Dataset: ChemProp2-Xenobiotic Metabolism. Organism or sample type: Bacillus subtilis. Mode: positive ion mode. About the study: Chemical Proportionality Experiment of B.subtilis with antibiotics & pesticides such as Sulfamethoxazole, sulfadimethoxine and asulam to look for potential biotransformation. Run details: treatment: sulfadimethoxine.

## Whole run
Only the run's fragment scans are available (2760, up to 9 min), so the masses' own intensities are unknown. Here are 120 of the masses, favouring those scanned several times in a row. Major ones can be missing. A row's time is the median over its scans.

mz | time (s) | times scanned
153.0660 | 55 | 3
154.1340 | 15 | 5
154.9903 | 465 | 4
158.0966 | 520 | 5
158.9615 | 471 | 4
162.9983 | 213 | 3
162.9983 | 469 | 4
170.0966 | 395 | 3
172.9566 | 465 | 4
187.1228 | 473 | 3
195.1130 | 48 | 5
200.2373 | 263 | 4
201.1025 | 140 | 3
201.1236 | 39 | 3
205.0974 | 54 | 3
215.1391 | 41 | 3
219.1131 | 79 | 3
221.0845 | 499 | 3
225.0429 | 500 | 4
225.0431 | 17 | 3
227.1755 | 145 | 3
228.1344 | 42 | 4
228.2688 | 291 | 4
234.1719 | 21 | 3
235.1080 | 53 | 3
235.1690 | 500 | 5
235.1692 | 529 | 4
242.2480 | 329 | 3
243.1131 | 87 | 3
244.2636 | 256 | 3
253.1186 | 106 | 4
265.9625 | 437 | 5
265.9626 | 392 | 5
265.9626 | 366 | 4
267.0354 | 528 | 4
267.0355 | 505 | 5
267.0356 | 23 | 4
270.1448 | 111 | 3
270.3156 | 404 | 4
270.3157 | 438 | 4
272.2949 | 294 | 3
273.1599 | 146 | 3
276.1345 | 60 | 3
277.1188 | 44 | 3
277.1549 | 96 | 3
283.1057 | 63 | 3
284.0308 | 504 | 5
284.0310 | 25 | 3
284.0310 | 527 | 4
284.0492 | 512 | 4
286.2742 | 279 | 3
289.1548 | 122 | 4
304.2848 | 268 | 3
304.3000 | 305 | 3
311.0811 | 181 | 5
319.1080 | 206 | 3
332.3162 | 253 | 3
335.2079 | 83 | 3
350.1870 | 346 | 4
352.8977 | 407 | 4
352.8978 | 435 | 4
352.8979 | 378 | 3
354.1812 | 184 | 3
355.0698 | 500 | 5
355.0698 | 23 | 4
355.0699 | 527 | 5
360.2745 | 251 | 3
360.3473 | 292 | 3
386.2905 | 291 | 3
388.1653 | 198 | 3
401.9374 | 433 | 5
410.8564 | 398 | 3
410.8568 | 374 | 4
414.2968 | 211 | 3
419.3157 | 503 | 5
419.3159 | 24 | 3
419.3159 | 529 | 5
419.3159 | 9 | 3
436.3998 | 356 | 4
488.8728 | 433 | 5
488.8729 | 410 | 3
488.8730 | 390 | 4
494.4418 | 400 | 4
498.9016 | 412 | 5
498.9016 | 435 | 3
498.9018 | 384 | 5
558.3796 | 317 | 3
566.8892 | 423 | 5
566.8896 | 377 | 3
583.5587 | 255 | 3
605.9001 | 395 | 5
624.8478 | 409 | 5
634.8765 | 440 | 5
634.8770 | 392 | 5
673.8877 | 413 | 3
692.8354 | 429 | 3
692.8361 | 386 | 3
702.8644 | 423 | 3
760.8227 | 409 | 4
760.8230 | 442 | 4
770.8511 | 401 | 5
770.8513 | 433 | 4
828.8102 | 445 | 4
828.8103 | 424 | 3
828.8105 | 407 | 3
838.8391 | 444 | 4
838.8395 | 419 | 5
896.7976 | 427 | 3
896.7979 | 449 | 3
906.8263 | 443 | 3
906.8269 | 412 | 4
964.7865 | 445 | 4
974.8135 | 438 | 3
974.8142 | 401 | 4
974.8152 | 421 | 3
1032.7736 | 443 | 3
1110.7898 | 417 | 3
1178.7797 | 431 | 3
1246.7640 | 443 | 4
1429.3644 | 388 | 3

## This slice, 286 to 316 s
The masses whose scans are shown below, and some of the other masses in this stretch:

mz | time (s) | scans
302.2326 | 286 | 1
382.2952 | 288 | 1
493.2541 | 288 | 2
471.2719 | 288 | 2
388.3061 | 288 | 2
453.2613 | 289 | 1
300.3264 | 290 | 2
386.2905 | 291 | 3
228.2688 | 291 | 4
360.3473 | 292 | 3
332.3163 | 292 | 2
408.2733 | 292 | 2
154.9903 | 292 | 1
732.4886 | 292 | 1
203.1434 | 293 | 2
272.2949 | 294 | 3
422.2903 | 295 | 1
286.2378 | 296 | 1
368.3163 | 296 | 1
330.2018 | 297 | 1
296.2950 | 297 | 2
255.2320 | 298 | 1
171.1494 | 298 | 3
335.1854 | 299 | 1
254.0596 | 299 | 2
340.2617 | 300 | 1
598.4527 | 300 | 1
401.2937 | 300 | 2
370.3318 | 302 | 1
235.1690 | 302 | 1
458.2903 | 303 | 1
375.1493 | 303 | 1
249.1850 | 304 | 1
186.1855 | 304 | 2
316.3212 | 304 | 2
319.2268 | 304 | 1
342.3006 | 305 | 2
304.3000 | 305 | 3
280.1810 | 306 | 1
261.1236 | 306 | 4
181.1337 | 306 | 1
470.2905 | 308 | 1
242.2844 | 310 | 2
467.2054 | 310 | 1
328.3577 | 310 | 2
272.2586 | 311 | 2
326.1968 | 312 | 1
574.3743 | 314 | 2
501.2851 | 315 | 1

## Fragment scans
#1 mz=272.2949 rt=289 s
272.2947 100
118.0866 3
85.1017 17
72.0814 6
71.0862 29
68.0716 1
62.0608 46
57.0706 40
C17H38NO+; most likely C17H37NO as [M+H]+. No structure assigned. (p = 0.99).
Fragment ions:
- 272.2947 C17H38NO+ precursor
- 85.1017 C6H13+
- 72.0814 C4H10N+
- 71.0862 C5H11+
- 62.0608 C2H8NO+
- 57.0706 C4H9+
Ranked candidates for C17H37NO [M+H]+:
- CCCCCCCCCCCCCC(C)NCCO (in silico): 12%
- 2-pentadecoxyethanamine, CCCCCCCCCCCCCCCOCCN: 10%
- other: 78%

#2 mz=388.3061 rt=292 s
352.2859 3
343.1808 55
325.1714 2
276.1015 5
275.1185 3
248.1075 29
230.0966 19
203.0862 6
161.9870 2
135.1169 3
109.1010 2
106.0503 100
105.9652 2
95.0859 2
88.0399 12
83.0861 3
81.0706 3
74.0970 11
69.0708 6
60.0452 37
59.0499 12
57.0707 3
C21H42NO5+; most likely C21H41NO5 as [M+H]+. No structure assigned. (p = 0.99). Likely class: Carboxylic acids and derivatives.
Fragment ions:
- 106.0503 C3H8NO3+
- 88.0399 C3H6NO2+
- 74.0970 C4H12N+
- 69.0708 C5H9+
- 60.0452 C2H6NO+
- 59.0499 C3H7O+
Ranked candidates for C21H41NO5 [M+H]+:
- CCCCCCC(O)CCCCCCCCCCC(=O)NC(CO)C(=O)O (in silico): 9%
- CCCCCCCCCCCCCCCC(O)CC(=O)NC(CO)C(=O)O (in silico): 8%
- other: 83%

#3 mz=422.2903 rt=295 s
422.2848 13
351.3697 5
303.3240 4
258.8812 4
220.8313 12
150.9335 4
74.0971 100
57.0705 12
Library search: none. Formula candidates: C24H40NO5+, score 0.68. Under C24H40NO5+: peaks explained: 74.0971 C4H12N+, 57.0705 C4H9+.

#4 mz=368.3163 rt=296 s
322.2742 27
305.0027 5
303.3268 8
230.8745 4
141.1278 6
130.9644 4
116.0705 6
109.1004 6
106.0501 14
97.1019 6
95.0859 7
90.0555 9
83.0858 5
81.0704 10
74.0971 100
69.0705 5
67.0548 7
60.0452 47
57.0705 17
C22H42NO3+; most likely C22H41NO3 as [M+H]+. No structure assigned. (p = 0.85).
Fragment ions:
- 322.2742 C20H36NO2+ loss of C2H6O
- 141.1278 C9H17O+
- 116.0705 C5H10NO2+
- 106.0501 C3H8NO3+
- 97.1019 C7H13+
- 95.0859 C7H11+
- 90.0555 C3H8NO2+
- 83.0858 C6H11+
- 81.0704 C6H9+
- 74.0971 C4H12N+
- 69.0705 C5H9+
- 67.0548 C5H7+
- 60.0452 C2H6NO+
- 57.0705 C4H9+

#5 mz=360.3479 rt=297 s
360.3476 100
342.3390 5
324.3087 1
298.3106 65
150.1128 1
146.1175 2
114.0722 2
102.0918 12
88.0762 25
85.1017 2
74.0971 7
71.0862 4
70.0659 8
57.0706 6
C21H46NO3+; most likely C21H45NO3 as [M+H]+. No structure assigned. (p = 0.98).
Fragment ions:
- 360.3476 C21H46NO3+ precursor
- 298.3106 C19H40NO+ loss of C2H6O2
- 102.0918 C5H12NO+
- 88.0762 C4H10NO+
- 74.0971 C4H12N+
- 71.0862 C5H11+
- 70.0659 C4H8N+
- 57.0706 C4H9+
Ranked candidates for C21H45NO3 [M+H]+:
- CCCCCCCCCCCCCCCN(CCO)CCOCCO (in silico): 22%
- other: 78%

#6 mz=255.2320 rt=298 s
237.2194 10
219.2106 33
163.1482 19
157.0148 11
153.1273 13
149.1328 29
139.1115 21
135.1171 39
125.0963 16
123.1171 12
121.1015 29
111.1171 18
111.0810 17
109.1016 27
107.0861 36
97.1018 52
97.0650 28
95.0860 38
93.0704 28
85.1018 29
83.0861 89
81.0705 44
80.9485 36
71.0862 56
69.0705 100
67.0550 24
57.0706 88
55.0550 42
Ion formula C16H31O2+; adduct and structure open. (p = 1.00).
Fragment ions:
- 219.2106 C16H27+ loss of 2 H2O
- 153.1273 C10H17O+
- 139.1115 C9H15O+
- 135.1171 C10H15+
- 125.0963 C8H13O+
- 123.1171 C9H15+
- 121.1015 C9H13+
- 111.1171 C8H15+
- 111.0810 C7H11O+
- 109.1016 C8H13+
- 107.0861 C8H11+
- 97.1018 C7H13+
- 97.0650 C6H9O+
- 95.0860 C7H11+
- 93.0704 C7H9+
- 85.1018 C6H13+
- 83.0861 C6H11+
- 81.0705 C6H9+
- 71.0862 C5H11+
- 69.0705 C5H9+
- 67.0550 C5H7+
- 57.0706 C4H9+
- 55.0550 C4H7+

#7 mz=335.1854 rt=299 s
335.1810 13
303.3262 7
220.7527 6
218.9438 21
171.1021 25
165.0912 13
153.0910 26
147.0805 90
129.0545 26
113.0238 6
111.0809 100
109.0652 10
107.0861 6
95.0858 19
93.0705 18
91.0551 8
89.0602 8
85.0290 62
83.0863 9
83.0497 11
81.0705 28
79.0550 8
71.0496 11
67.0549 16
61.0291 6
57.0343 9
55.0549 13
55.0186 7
Ion formula C19H27O5+; adduct and structure open. (p = 0.92).
Fragment ions:
- 171.1021 C9H15O3+
- 165.0912 C10H13O2+
- 153.0910 C9H13O2+
- 147.0805 C10H11O+
- 129.0545 C6H9O3+
- 113.0238 C5H5O3+
- 111.0809 C7H11O+
- 109.0652 C7H9O+
- 107.0861 C8H11+
- 95.0858 C7H11+
- 93.0705 C7H9+
- 91.0551 C7H7+
- 85.0290 C4H5O2+
- 83.0863 C6H11+
- 83.0497 C5H7O+
- 81.0705 C6H9+
- 79.0550 C6H7+
- 71.0496 C4H7O+
- 67.0549 C5H7+
- 61.0291 C2H5O2+
- 57.0343 C3H5O+
- 55.0549 C4H7+
- 55.0186 C3H3O+

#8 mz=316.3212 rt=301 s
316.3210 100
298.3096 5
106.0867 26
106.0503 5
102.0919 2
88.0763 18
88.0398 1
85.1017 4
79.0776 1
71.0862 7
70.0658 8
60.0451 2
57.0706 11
Ion formula C19H42NO2+; adduct and structure open. (p = 1.00).
Fragment ions:
- 316.3210 C19H42NO2+ precursor
- 85.1017 C6H13+
- 71.0862 C5H11+
- 57.0706 C4H9+

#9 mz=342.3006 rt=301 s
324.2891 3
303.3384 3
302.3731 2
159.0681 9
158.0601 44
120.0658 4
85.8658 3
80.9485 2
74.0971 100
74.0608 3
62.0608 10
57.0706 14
C20H40NO3+; most likely C20H39NO3 as [M+H]+. No structure assigned. (p = 0.90).
Fragment ions:
- 74.0971 C4H12N+
- 62.0608 C2H8NO+
- 57.0706 C4H9+

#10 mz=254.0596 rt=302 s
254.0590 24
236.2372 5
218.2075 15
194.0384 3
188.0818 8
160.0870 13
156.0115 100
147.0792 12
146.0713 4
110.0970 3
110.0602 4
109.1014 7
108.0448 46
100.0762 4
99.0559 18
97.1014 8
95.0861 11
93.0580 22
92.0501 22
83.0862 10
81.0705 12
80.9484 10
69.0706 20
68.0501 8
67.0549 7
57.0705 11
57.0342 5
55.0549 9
C10H12N3O3S+; most likely C10H11N3O3S as [M+H]+. No structure assigned. (p = 0.95). Likely class: Benzene and substituted derivatives.
Fragment ions:
- 254.0590 C10H12N3O3S+ precursor
- 188.0818 C10H10N3O+ loss of H2O2S
- 160.0870 C9H10N3+ loss of CH2O3S
- 156.0115 C6H6NO2S+ loss of C4H6N2O
- 147.0792 C8H9N3+•
- 146.0713 C8H8N3+
- 108.0448 C6H6NO+
- 99.0559 C4H7N2O+
- 95.0861 C7H11+
- 93.0580 C6H7N+•
- 92.0501 C6H6N+
- 81.0705 C6H9+
- 69.0706 C5H9+
- 68.0501 C4H6N+
- 67.0549 C5H7+
- 57.0705 C4H9+
- 57.0342 C3H5O+
- 55.0549 C4H7+

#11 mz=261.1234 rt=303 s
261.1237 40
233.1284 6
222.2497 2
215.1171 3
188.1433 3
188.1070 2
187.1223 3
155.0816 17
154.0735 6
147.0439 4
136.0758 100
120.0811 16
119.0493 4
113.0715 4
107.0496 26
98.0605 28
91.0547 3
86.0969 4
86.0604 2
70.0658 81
cyclo(tyrosyl-prolyl), C14H16N2O3, [M+H]+, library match (level 2). SMILES O=C1C(Cc2ccc(O)cc2)N=C(O)C2CCCN12 A positional isomer or stereoisomer could give the same spectrum.
Fragment ions:
- 261.1237 C14H17N2O3+ precursor
- 233.1284 C13H17N2O2+ loss of CO
- 188.1070 C12H14NO+ loss of C2H3NO2
- 155.0816 C7H11N2O2+ from *C1N=C(O)C2CCCN2C1=O
- 147.0439 C9H7O2+
- 136.0758 C8H10NO+ tyrosine immonium
- 119.0493 C8H7O+
- 113.0715 C5H9N2O+
- 107.0496 C7H7O+ hydroxybenzyl
- 98.0605 C5H8NO+
- 70.0658 C4H8N+ pyrrolinium (proline/pyrrolidine immonium)

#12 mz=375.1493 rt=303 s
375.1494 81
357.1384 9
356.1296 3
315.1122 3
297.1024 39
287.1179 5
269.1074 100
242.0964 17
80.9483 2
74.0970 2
C26H19N2O+; most likely C26H18N2O as [M+H]+. No structure assigned. (p = 0.91).
Fragment ions:
- 375.1494 C26H19N2O+ precursor
- 357.1384 C26H17N2+ loss of H2O
- 297.1024 C20H13N2O+ loss of C6H6
- 287.1179 C19H15N2O+ loss of C7H4
- 269.1074 C19H13N2+
- 242.0964 C18H12N+

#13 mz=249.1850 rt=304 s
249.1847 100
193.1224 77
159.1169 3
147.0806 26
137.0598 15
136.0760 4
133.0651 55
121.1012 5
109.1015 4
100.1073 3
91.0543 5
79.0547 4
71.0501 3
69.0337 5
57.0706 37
C16H25O2+; most likely C16H24O2 as [M+H]+. No structure assigned. (p = 0.95).
Fragment ions:
- 249.1847 C16H25O2+ precursor
- 193.1224 C12H17O2+ loss of C4H8
- 159.1169 C12H15+ loss of C4H10O2
- 147.0806 C10H11O+
- 137.0598 C8H9O2+
- 133.0651 C9H9O+
- 121.1012 C9H13+
- 109.1015 C8H13+
- 91.0543 C7H7+
- 79.0547 C6H7+
- 71.0501 C4H7O+
- 69.0337 C4H5O+
- 57.0706 C4H9+
Ranked candidates for C16H24O2 [M+H]+:
- 3',5'-Bis(tert-butyl)-4'-hydroxyacetophenone, CC(=O)c1cc(C(C)(C)C)c(O)c(C(C)(C)C)c1: 41%
- 1-(3,5-dibutyl-4-hydroxyphenyl)ethanone, CCCCc1cc(C(C)=O)cc(CCCC)c1O: 3%
- other: 56%

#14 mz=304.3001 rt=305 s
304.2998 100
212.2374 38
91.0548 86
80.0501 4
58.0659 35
Benzododecinium, CCCCCCCCCCCC[N+](C)(C)Cc1ccccc1 or a close isomer (C21H38N, [M]+). (p = 0.97). Likely class: Benzene and substituted derivatives.
Fragment ions:
- 304.2998 C21H38N+ precursor
- 212.2374 C14H30N+ loss of C7H8
- 91.0548 C7H7+
- 80.0501 C5H6N+
- 58.0659 C3H8N+

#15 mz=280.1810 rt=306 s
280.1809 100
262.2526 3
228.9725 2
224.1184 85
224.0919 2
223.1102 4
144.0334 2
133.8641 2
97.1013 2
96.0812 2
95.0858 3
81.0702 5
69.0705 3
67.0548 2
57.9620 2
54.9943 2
Ion formula C18H22N3+; adduct and structure open. (p = 0.99).
Fragment ions:
- 280.1809 C18H22N3+ precursor
- 224.1184 C14H14N3+ loss of C4H8
- 81.0702 C6H9+

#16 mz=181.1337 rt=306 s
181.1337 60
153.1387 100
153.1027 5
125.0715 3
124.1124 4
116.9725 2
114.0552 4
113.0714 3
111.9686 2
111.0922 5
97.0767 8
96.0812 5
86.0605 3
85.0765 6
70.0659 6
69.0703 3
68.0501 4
Ion formula C10H17N2O+; adduct and structure open. (p = 1.00).
Fragment ions:
- 181.1337 C10H17N2O+ precursor
- 153.1387 C9H17N2+ loss of CO
- 153.1027 C8H13N2O+ loss of C2H4
- 111.0922 C6H11N2+ loss of C4H6O
- 97.0767 C5H9N2+ loss of C5H8O
- 96.0812 C6H10N+ loss of C4H7NO
- 85.0765 C4H9N2+ loss of C6H8O
- 70.0659 C4H8N+

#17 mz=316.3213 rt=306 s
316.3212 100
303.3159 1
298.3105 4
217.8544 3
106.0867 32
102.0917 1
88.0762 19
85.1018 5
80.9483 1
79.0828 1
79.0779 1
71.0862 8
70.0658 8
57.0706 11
Ion formula C19H42NO2+; adduct and structure open. (p = 1.00).
Fragment ions:
- 316.3212 C19H42NO2+ precursor
- 298.3105 C19H40NO+ loss of H2O
- 85.1018 C6H13+
- 71.0862 C5H11+
- 57.0706 C4H9+

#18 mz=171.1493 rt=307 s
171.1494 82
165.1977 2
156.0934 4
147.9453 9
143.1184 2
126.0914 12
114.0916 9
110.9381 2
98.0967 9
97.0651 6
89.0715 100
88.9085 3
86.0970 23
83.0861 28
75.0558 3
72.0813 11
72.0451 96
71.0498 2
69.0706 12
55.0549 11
C9H19N2O+; most likely C9H18N2O as [M+H]+. No structure assigned. (p = 0.94).
Fragment ions:
- 171.1494 C9H19N2O+ precursor
- 126.0914 C7H12NO+ loss of C2H7N
- 114.0916 C6H12NO+ loss of C3H7N
- 98.0967 C6H12N+ loss of C3H7NO
- 97.0651 C6H9O+ loss of C3H10N2
- 89.0715 C3H9N2O+ loss of C6H10
- 86.0970 C5H12N+ loss of C4H7NO
- 83.0861 C6H11+ loss of C3H8N2O
- 72.0813 C4H10N+ loss of C5H9NO
- 72.0451 C3H6NO+ loss of C6H13N
- 69.0706 C5H9+
- 55.0549 C4H7+
Ranked candidates for C9H18N2O [M+H]+:
- 3-Cyclohexyl-1,1-dimethylurea, CN(C)C(=O)NC1CCCCC1: 24%
- other: 76%

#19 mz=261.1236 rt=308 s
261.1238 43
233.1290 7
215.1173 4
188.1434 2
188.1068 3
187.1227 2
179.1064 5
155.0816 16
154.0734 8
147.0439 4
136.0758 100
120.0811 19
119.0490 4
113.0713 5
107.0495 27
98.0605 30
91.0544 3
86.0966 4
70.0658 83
cyclo(tyrosyl-prolyl), C14H16N2O3, [M+H]+, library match (level 2). SMILES O=C1C(Cc2ccc(O)cc2)N=C(O)C2CCCN12.
Fragment ions:
- 261.1238 C14H17N2O3+ precursor
- 233.1290 C13H17N2O2+ loss of CO
- 188.1068 C12H14NO+ loss of C2H3NO2
- 155.0816 C7H11N2O2+ from *C1N=C(O)C2CCCN2C1=O
- 147.0439 C9H7O2+
- 136.0758 C8H10NO+ tyrosine immonium
- 119.0490 C8H7O+
- 113.0713 C5H9N2O+
- 107.0495 C7H7O+ hydroxybenzyl
- 98.0605 C5H8NO+
- 70.0658 C4H8N+ pyrrolinium (proline/pyrrolidine immonium)

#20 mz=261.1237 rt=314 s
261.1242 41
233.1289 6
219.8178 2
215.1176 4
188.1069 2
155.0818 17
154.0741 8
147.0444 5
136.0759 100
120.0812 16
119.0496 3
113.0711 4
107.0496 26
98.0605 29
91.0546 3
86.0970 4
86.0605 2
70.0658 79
Level 2: cyclo(tyrosyl-prolyl) | C14H16N2O3 | [M+H]+ | O=C1C(Cc2ccc(O)cc2)N=C(O)C2CCCN12.
Fragment ions:
- 261.1242 C14H17N2O3+ precursor
- 233.1289 C13H17N2O2+ loss of CO
- 188.1069 C12H14NO+ loss of C2H3NO2
- 155.0818 C7H11N2O2+ from *C1N=C(O)C2CCCN2C1=O
- 147.0444 C9H7O2+
- 136.0759 C8H10NO+ tyrosine immonium
- 119.0496 C8H7O+
- 113.0711 C5H9N2O+
- 107.0496 C7H7O+ hydroxybenzyl
- 98.0605 C5H8NO+
- 70.0658 C4H8N+ pyrrolinium (proline/pyrrolidine immonium)

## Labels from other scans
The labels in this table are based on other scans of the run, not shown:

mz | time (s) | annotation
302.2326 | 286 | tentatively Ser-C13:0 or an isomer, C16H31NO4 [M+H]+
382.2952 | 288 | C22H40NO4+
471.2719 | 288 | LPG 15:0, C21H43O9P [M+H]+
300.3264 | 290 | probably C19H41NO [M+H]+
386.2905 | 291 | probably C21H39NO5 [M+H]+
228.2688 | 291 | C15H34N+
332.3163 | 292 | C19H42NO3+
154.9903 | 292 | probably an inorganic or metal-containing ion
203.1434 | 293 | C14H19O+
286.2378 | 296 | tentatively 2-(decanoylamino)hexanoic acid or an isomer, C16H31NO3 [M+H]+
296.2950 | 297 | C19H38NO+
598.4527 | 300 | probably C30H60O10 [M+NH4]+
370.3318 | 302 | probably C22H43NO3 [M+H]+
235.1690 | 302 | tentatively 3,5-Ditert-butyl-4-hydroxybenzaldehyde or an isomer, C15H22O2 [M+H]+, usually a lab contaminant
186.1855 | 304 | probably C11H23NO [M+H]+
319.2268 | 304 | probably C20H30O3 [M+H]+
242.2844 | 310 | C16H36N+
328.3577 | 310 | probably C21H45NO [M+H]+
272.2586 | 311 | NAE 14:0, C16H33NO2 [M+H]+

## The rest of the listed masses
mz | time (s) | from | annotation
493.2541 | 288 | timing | probably [M+Na]+ of the molecule that gives 471.2719 (LPG 15:0)
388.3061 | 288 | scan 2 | probably C21H41NO5 [M+H]+
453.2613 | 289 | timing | probably [M+H-H2O]+ of the molecule that gives 471.2719 (LPG 15:0)
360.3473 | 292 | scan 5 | probably C21H45NO3 [M+H]+
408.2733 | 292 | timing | probably [M+Na]+ of the molecule that gives 386.2905 (C21H39NO5)
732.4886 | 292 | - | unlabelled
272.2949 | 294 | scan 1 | probably C17H37NO [M+H]+
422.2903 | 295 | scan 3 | unlabelled
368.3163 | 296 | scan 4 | probably C22H41NO3 [M+H]+
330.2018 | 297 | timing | probably [M+2Na-H]+ of the molecule that gives 286.2378 (tentatively 2-(decanoylamino)hexanoic acid or an isomer)
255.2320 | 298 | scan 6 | C16H31O2+
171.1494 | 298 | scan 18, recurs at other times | probably C9H18N2O [M+H]+ (perhaps background, or a peak's tail)
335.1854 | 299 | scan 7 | C19H27O5+
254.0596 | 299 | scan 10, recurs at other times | probably C10H11N3O3S [M+H]+ (perhaps background, or a peak's tail)
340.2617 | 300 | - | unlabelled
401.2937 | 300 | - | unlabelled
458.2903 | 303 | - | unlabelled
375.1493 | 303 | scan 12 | probably C26H18N2O [M+H]+
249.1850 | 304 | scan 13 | probably C16H24O2 [M+H]+
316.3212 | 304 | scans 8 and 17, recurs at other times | C19H42NO2+ (perhaps background, or a peak's tail)
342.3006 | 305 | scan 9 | probably C20H39NO3 [M+H]+
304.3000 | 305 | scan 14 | Benzododecinium or an isomer, C21H38N [M]+, usually a lab contaminant
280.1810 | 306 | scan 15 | C18H22N3+
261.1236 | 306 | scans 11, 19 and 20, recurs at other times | putatively cyclo(tyrosyl-prolyl), C14H16N2O3 [M+H]+ (perhaps background, or a peak's tail)
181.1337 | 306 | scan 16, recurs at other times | C10H17N2O+ (perhaps background, or a peak's tail)
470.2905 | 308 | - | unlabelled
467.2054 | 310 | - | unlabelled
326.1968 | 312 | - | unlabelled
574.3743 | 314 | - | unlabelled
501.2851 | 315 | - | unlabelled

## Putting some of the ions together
- At 288 s, 3 masses probably come from one molecule, LPG 15:0 (C21H43O9P): 471.2719 [M+H]+, 493.2541 [M+Na]+ and 453.2613 [M+H-H2O]+.
- At 291 s, 2 masses probably come from one molecule, C21H39NO5: 386.2905 [M+H]+ and 408.2733 [M+Na]+.
- At 296 s, 2 masses probably come from one molecule, tentatively 2-(decanoylamino)hexanoic acid or an isomer (C16H31NO3): 286.2378 [M+H]+ and 330.2018 [M+2Na-H]+.